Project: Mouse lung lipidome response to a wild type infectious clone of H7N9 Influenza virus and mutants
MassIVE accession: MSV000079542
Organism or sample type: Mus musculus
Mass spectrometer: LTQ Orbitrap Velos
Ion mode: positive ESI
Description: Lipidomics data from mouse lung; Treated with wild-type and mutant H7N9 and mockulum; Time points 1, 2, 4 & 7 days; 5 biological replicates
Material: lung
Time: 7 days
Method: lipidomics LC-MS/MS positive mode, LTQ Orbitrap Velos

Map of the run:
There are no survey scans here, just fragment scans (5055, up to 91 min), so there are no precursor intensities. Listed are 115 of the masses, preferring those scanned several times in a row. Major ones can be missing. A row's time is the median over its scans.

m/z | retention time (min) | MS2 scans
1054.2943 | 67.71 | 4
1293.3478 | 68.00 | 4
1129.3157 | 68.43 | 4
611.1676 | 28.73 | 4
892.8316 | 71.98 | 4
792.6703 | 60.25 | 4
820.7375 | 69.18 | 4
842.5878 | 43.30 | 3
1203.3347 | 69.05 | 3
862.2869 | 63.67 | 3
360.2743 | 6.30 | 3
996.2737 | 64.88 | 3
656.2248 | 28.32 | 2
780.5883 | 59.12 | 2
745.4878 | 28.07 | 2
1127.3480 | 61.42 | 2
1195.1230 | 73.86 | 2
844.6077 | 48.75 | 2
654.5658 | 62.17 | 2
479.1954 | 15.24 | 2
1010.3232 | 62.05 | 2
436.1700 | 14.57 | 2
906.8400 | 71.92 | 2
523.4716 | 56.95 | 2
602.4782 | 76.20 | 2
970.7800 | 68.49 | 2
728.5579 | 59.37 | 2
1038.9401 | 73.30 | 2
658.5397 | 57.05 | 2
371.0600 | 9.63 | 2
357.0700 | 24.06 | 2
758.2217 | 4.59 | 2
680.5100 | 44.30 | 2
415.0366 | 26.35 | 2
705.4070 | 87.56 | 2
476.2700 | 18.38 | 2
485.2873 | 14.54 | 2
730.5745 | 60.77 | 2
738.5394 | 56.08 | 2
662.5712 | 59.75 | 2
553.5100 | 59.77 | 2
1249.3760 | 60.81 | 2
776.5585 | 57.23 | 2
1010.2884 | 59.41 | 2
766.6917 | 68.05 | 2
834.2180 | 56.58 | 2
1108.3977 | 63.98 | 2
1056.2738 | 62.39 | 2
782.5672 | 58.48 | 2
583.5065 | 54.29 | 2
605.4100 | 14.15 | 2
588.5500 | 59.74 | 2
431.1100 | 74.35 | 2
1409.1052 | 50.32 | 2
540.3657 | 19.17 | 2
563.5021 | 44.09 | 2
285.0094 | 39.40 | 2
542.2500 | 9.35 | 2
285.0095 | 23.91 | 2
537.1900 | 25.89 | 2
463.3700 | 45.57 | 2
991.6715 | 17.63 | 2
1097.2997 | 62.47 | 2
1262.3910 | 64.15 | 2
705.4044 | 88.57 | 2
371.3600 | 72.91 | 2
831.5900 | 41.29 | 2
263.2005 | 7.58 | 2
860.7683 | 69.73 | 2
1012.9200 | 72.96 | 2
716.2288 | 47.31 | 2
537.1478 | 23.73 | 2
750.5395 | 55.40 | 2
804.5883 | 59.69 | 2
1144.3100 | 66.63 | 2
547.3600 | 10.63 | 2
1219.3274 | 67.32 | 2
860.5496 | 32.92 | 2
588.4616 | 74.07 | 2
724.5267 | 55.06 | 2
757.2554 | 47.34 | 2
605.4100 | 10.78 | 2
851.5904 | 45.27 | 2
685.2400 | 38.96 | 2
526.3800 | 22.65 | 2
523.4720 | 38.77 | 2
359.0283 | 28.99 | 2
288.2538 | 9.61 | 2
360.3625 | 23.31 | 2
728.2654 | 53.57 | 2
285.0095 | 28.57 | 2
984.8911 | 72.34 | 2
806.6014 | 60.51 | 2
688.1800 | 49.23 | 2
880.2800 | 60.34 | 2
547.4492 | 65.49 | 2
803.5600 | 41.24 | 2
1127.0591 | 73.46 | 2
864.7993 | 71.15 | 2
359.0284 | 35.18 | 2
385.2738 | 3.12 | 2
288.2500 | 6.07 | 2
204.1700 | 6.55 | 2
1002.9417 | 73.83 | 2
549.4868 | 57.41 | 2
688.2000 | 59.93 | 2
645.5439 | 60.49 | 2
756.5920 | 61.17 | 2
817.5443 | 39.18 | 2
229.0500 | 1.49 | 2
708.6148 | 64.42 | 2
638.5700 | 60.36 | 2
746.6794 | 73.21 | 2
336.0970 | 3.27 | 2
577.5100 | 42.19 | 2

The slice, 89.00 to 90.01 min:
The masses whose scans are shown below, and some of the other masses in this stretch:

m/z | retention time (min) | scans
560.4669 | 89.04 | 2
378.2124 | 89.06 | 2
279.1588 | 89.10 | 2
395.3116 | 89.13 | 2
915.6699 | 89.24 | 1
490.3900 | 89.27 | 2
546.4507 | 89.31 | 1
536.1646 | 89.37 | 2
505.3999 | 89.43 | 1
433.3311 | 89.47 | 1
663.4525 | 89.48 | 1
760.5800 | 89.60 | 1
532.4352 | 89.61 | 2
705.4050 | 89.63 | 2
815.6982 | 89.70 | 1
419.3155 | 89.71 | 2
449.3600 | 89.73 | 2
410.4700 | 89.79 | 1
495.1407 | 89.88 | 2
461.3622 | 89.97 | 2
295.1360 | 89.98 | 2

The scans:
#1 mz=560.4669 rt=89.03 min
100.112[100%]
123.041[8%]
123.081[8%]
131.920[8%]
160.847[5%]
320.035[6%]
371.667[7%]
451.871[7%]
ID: Ion formula probably C35H62NO4+. This scan alone may not settle the call. Confidence 0.80.
Peaks: 100.112: C6H14N+ | 123.081: C8H11O+

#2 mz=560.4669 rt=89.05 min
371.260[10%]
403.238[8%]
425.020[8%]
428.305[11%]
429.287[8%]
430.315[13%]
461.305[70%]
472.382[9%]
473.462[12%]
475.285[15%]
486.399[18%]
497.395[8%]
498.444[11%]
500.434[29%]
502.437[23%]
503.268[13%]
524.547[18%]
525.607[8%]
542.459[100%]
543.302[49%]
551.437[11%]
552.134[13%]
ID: Ion formula probably C35H62NO4+.

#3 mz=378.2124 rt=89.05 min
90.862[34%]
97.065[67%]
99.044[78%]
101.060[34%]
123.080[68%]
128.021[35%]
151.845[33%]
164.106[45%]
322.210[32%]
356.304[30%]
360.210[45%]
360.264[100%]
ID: Ion formula probably C17H32NO8+. The call may need more than this one scan.

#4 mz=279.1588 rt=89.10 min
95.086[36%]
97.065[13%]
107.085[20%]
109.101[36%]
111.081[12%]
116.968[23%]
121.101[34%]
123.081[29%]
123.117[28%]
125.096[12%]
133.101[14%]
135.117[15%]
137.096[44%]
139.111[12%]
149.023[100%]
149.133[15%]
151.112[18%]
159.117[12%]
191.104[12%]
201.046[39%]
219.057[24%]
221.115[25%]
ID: Likely formula C16H22O4 ([M+H]+, ion C16H23O4+). Confidence 0.84. Likely class: Benzene and substituted derivatives.
Candidates for C16H22O4 [M+H]+, with the chance of each: Dibutyl phthalate, CCCCOC(=O)c1ccccc1C(=O)OCCCC (0.12) | Diisobutyl phthalate, CC(C)COC(=O)c1ccccc1C(=O)OCC(C)C (0.04) | none of these (0.84)
Peaks: 95.086: C7H11+ loss of C9H12O4 | 97.065: C6H9O+ loss of C10H14O3 | 107.085: C8H11+ loss of C8H12O4 | 109.101: C8H13+ loss of C8H10O4 | 111.081: C7H11O+ loss of C9H12O3 | 121.101: C9H13+ loss of C7H10O4 | 123.081: C8H11O+ loss of C8H12O3 | 123.117: C9H15+ loss of C7H8O4 | 125.096: C8H13O+ loss of C8H10O3 | 133.101: C10H13+ loss of C6H10O4 | 135.117: C10H15+ loss of C6H8O4 | 137.096: C9H13O+ loss of C7H10O3 | 139.111: C9H15O+ loss of C7H8O3 | 149.023: C8H5O3+ loss of C8H18O | 149.133: C11H17+ loss of C5H6O4 | 151.112: C10H15O+ loss of C6H8O3 | 159.117: C12H15+ loss of C4H8O4

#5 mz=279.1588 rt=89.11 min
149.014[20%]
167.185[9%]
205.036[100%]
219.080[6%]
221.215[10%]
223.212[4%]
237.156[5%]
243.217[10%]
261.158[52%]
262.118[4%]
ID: Composition C16H23O4+; not identified further. This scan alone may not settle the call. Some main peaks are unassigned, so the spectrum may be mixed.

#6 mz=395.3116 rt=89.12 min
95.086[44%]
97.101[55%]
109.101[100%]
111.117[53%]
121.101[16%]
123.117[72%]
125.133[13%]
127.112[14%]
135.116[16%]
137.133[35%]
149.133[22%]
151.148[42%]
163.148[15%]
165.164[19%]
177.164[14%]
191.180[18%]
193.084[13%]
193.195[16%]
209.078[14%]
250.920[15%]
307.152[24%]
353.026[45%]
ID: Fragments with one fitting formula: 165.164 C12H21+, 163.148 C12H19+, 151.148 C11H19+, 149.133 C11H17+, 137.133 C10H17+, 135.116 C10H15+, 127.112 C8H15O+, 125.133 C9H17+, 123.117 C9H15+, 121.101 C9H13+, 111.117 C8H15+, 109.101 C8H13+, 97.101 C7H13+, 95.086 C7H11+. No formula scored well. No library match.

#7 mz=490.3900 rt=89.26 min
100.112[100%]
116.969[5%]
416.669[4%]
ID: Fragments with one fitting formula: 100.112 C6H14N+. Tentative formulas, best first: C30H52NO4+, score 0.14. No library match.

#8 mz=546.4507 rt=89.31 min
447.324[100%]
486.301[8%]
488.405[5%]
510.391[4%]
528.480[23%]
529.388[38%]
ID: Ion formula probably C34H60NO4+. This scan alone may not settle the call. Some main peaks are unassigned, so the spectrum may be mixed.

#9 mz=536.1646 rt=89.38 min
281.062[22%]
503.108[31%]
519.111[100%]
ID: Reads as siloxane background ion. This scan alone may not settle the call. Confidence 0.93.

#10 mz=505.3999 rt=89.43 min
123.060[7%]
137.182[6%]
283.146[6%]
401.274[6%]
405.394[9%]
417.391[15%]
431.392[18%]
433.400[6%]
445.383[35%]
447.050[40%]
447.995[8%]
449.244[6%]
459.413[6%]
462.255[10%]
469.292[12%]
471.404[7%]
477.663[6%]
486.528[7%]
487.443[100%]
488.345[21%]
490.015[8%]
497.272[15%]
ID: Ion formula probably C30H53N2O4+. This scan alone may not settle the call.

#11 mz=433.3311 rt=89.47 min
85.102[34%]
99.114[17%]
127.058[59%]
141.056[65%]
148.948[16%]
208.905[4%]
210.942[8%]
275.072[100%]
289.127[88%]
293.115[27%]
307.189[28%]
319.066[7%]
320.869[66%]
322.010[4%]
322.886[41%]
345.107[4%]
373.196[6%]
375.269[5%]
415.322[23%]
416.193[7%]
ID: Ion formula probably C27H45O4+. Some main peaks are unassigned, so the spectrum may be mixed.

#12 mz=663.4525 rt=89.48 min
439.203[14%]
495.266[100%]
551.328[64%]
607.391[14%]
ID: [M+H]+ of C42H63O4P, probably Tris(2,4-di-tert-butylphenyl)phosphate, CC(C)(C)c1ccc(OP(=O)(Oc2ccc(C(C)(C)C)cc2C(C)(C)C)Oc2ccc(C(C)(C)C)cc2C(C)(C)C)c(C(C)(C)C)c1. Confidence 0.80.
Candidates for C42H63O4P [M+H]+, with the chance of each: Tris(2,4-di-tert-butylphenyl)phosphate, CC(C)(C)c1ccc(OP(=O)(Oc2ccc(C(C)(C)C)cc2C(C)(C)C)Oc2ccc(C(C)(C)C)cc2C(C)(C)C)c(C(C)(C)C)c1 (0.80) | tris(3,5-ditert-butylphenyl) phosphate, CC(C)(C)c1cc(OP(=O)(Oc2cc(C(C)(C)C)cc(C(C)(C)C)c2)Oc2cc(C(C)(C)C)cc(C(C)(C)C)c2)cc(C(C)(C)C)c1 (0.04) | none of these (0.16)
Peaks: 439.203: C26H32O4P+ | 495.266: C30H40O4P+ loss of C12H24 | 551.328: C34H48O4P+ loss of C8H16 | 607.391: C38H56O4P+ loss of C4H8

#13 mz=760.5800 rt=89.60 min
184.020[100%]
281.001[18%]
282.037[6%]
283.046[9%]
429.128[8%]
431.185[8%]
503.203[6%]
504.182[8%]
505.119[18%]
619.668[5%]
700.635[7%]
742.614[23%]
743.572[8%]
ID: Ion formula probably C42H83NO8P+. This scan alone may not settle the call.

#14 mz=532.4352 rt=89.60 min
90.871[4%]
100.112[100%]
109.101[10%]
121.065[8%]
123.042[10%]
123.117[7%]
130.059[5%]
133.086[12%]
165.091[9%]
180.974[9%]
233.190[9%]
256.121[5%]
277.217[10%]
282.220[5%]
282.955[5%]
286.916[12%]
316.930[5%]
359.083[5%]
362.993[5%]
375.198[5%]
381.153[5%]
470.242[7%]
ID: Tentative formulas, best first: C33H58NO4+, score 0.64. Under C33H58NO4+: fragments: 277.217 C18H29O2+, 233.190 C16H25O+, 165.091 C10H13O2+, 123.117 C9H15+, 121.065 C8H9O+, 109.101 C8H13+, 100.112 C6H14N+. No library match.

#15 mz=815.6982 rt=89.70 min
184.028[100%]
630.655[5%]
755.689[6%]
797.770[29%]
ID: Ion formula probably C47H96N2O6P+. Confidence 0.73.
Peaks: 184.028: C8H9O3P+• | 630.655: C43H84NO+ loss of C4H12NO5P

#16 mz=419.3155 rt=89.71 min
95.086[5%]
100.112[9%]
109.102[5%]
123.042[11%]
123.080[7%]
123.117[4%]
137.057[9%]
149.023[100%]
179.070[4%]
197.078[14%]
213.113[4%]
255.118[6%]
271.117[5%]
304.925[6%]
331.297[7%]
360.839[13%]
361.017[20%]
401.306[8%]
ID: Tentatively Diisononyl phthalate, CC(C)CCCCCCOC(=O)c1ccccc1C(=O)OCCCCCCC(C)C or a related isomer (C26H42O4, [M+H]+). Confidence 0.57.
Peaks: 95.086: C7H11+ | 109.102: C8H13+ | 123.080: C8H11O+ | 123.117: C9H15+ | 149.023: C8H5O3+ | 179.070: C10H11O3+ | 213.113: C11H17O4+ | 401.306: C26H41O3+ loss of H2O

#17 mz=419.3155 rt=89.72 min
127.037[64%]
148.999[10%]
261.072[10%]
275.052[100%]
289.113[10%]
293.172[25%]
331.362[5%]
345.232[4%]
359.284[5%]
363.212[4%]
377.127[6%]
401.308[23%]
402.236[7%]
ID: Ion formula probably C26H43O4+. Some main peaks are unassigned, so the spectrum may be mixed.

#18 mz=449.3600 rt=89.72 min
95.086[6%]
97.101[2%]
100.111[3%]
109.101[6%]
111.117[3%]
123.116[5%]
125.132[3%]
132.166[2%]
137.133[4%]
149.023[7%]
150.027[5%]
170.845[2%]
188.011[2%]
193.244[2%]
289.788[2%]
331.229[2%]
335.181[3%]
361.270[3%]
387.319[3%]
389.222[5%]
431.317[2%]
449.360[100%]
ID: Fragments with one fitting formula: 137.133 C10H17+, 125.132 C9H17+, 123.116 C9H15+, 111.117 C8H15+, 109.101 C8H13+, 100.111 C6H14N+, 97.101 C7H13+, 95.086 C7H11+. No formula scored well. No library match.

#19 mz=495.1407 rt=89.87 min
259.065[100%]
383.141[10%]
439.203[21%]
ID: Tentative formulas, best first: C20H28N2NaO9S+, score 0.10. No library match.

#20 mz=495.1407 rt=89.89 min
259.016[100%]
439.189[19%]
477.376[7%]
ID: Tentative formulas, best first: C28H24NaO7+, score 0.12. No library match.

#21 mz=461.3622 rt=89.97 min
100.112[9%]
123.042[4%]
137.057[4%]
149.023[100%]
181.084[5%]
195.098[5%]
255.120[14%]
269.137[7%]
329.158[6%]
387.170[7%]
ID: Likely formula C29H48O4 ([M+H]+, ion C29H49O4+). This scan alone may not settle the call. Confidence 0.86.
Candidates for C29H48O4 [M+H]+, with the chance of each: 1-O-decyl 2-O-undecyl benzene-1,2-dicarboxylate, CCCCCCCCCCCOC(=O)c1ccccc1C(=O)OCCCCCCCCCC (0.13) | 2-henicosoxycarbonylbenzoic acid, CCCCCCCCCCCCCCCCCCCCCOC(=O)c1ccccc1C(=O)O (0.08) | none of these (0.79)
Peaks: 149.023: C8H5O3+

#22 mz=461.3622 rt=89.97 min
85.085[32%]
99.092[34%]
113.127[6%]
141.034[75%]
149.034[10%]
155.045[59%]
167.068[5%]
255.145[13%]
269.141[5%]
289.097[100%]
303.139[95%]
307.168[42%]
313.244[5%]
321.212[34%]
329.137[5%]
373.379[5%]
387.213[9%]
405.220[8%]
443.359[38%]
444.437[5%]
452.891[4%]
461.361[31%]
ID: Composition C29H49O4+; not identified further. This scan alone may not settle the call. Some main peaks are unassigned, so the spectrum may be mixed.

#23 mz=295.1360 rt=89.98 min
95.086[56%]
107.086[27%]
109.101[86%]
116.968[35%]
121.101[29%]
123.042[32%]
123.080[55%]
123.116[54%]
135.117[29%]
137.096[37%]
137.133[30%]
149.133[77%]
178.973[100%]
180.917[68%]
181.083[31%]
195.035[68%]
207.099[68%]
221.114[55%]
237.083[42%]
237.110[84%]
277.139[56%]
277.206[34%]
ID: Fragments with one fitting formula: 149.133 C11H17+, 137.133 C10H17+, 135.117 C10H15+, 123.116 C9H15+, 121.101 C9H13+, 109.101 C8H13+, 107.086 C8H11+, 95.086 C7H11+. No formula scored well. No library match.

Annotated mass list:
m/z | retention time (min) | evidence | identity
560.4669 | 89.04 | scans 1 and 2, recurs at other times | tentatively C35H62NO4+ (perhaps background, or a peak's tail)
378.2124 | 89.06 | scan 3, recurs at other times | tentatively C17H32NO8+ (perhaps background, or a peak's tail)
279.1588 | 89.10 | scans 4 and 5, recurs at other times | probably C16H22O4 [M+H]+ (perhaps background, or a peak's tail)
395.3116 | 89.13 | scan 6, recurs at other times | no label (perhaps background, or a peak's tail)
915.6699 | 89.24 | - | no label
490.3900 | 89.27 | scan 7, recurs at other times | no label (perhaps background, or a peak's tail)
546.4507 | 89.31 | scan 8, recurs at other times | tentatively C34H60NO4+ (the spectrum may be mixed) (perhaps background, or a peak's tail)
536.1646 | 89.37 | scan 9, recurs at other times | probably a siloxane background ion (perhaps background, or a peak's tail)
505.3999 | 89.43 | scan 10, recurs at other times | tentatively C30H53N2O4+ (perhaps background, or a peak's tail)
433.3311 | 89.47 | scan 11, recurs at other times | tentatively C27H45O4+ (the spectrum may be mixed) (perhaps background, or a peak's tail)
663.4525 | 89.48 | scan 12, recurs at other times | likely Tris(2,4-di-tert-butylphenyl)phosphate, C42H63O4P [M+H]+, usually a lab contaminant (perhaps background, or a peak's tail)
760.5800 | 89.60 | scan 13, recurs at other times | tentatively C42H83NO8P+ (perhaps background, or a peak's tail)
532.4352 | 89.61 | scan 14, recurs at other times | no label (perhaps background, or a peak's tail)
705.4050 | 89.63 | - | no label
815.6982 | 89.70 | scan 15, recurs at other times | tentatively C47H96N2O6P+ (perhaps background, or a peak's tail)
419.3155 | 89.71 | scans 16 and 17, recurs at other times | tentatively Diisononyl phthalate or an isomer, C26H42O4 [M+H]+, usually a lab contaminant (perhaps background, or a peak's tail)
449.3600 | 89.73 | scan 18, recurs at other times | no label (perhaps background, or a peak's tail)
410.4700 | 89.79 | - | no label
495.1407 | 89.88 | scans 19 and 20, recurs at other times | no label (perhaps background, or a peak's tail)
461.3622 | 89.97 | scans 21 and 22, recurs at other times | probably C29H48O4 [M+H]+ (perhaps background, or a peak's tail)
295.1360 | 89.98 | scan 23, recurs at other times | no label (perhaps background, or a peak's tail)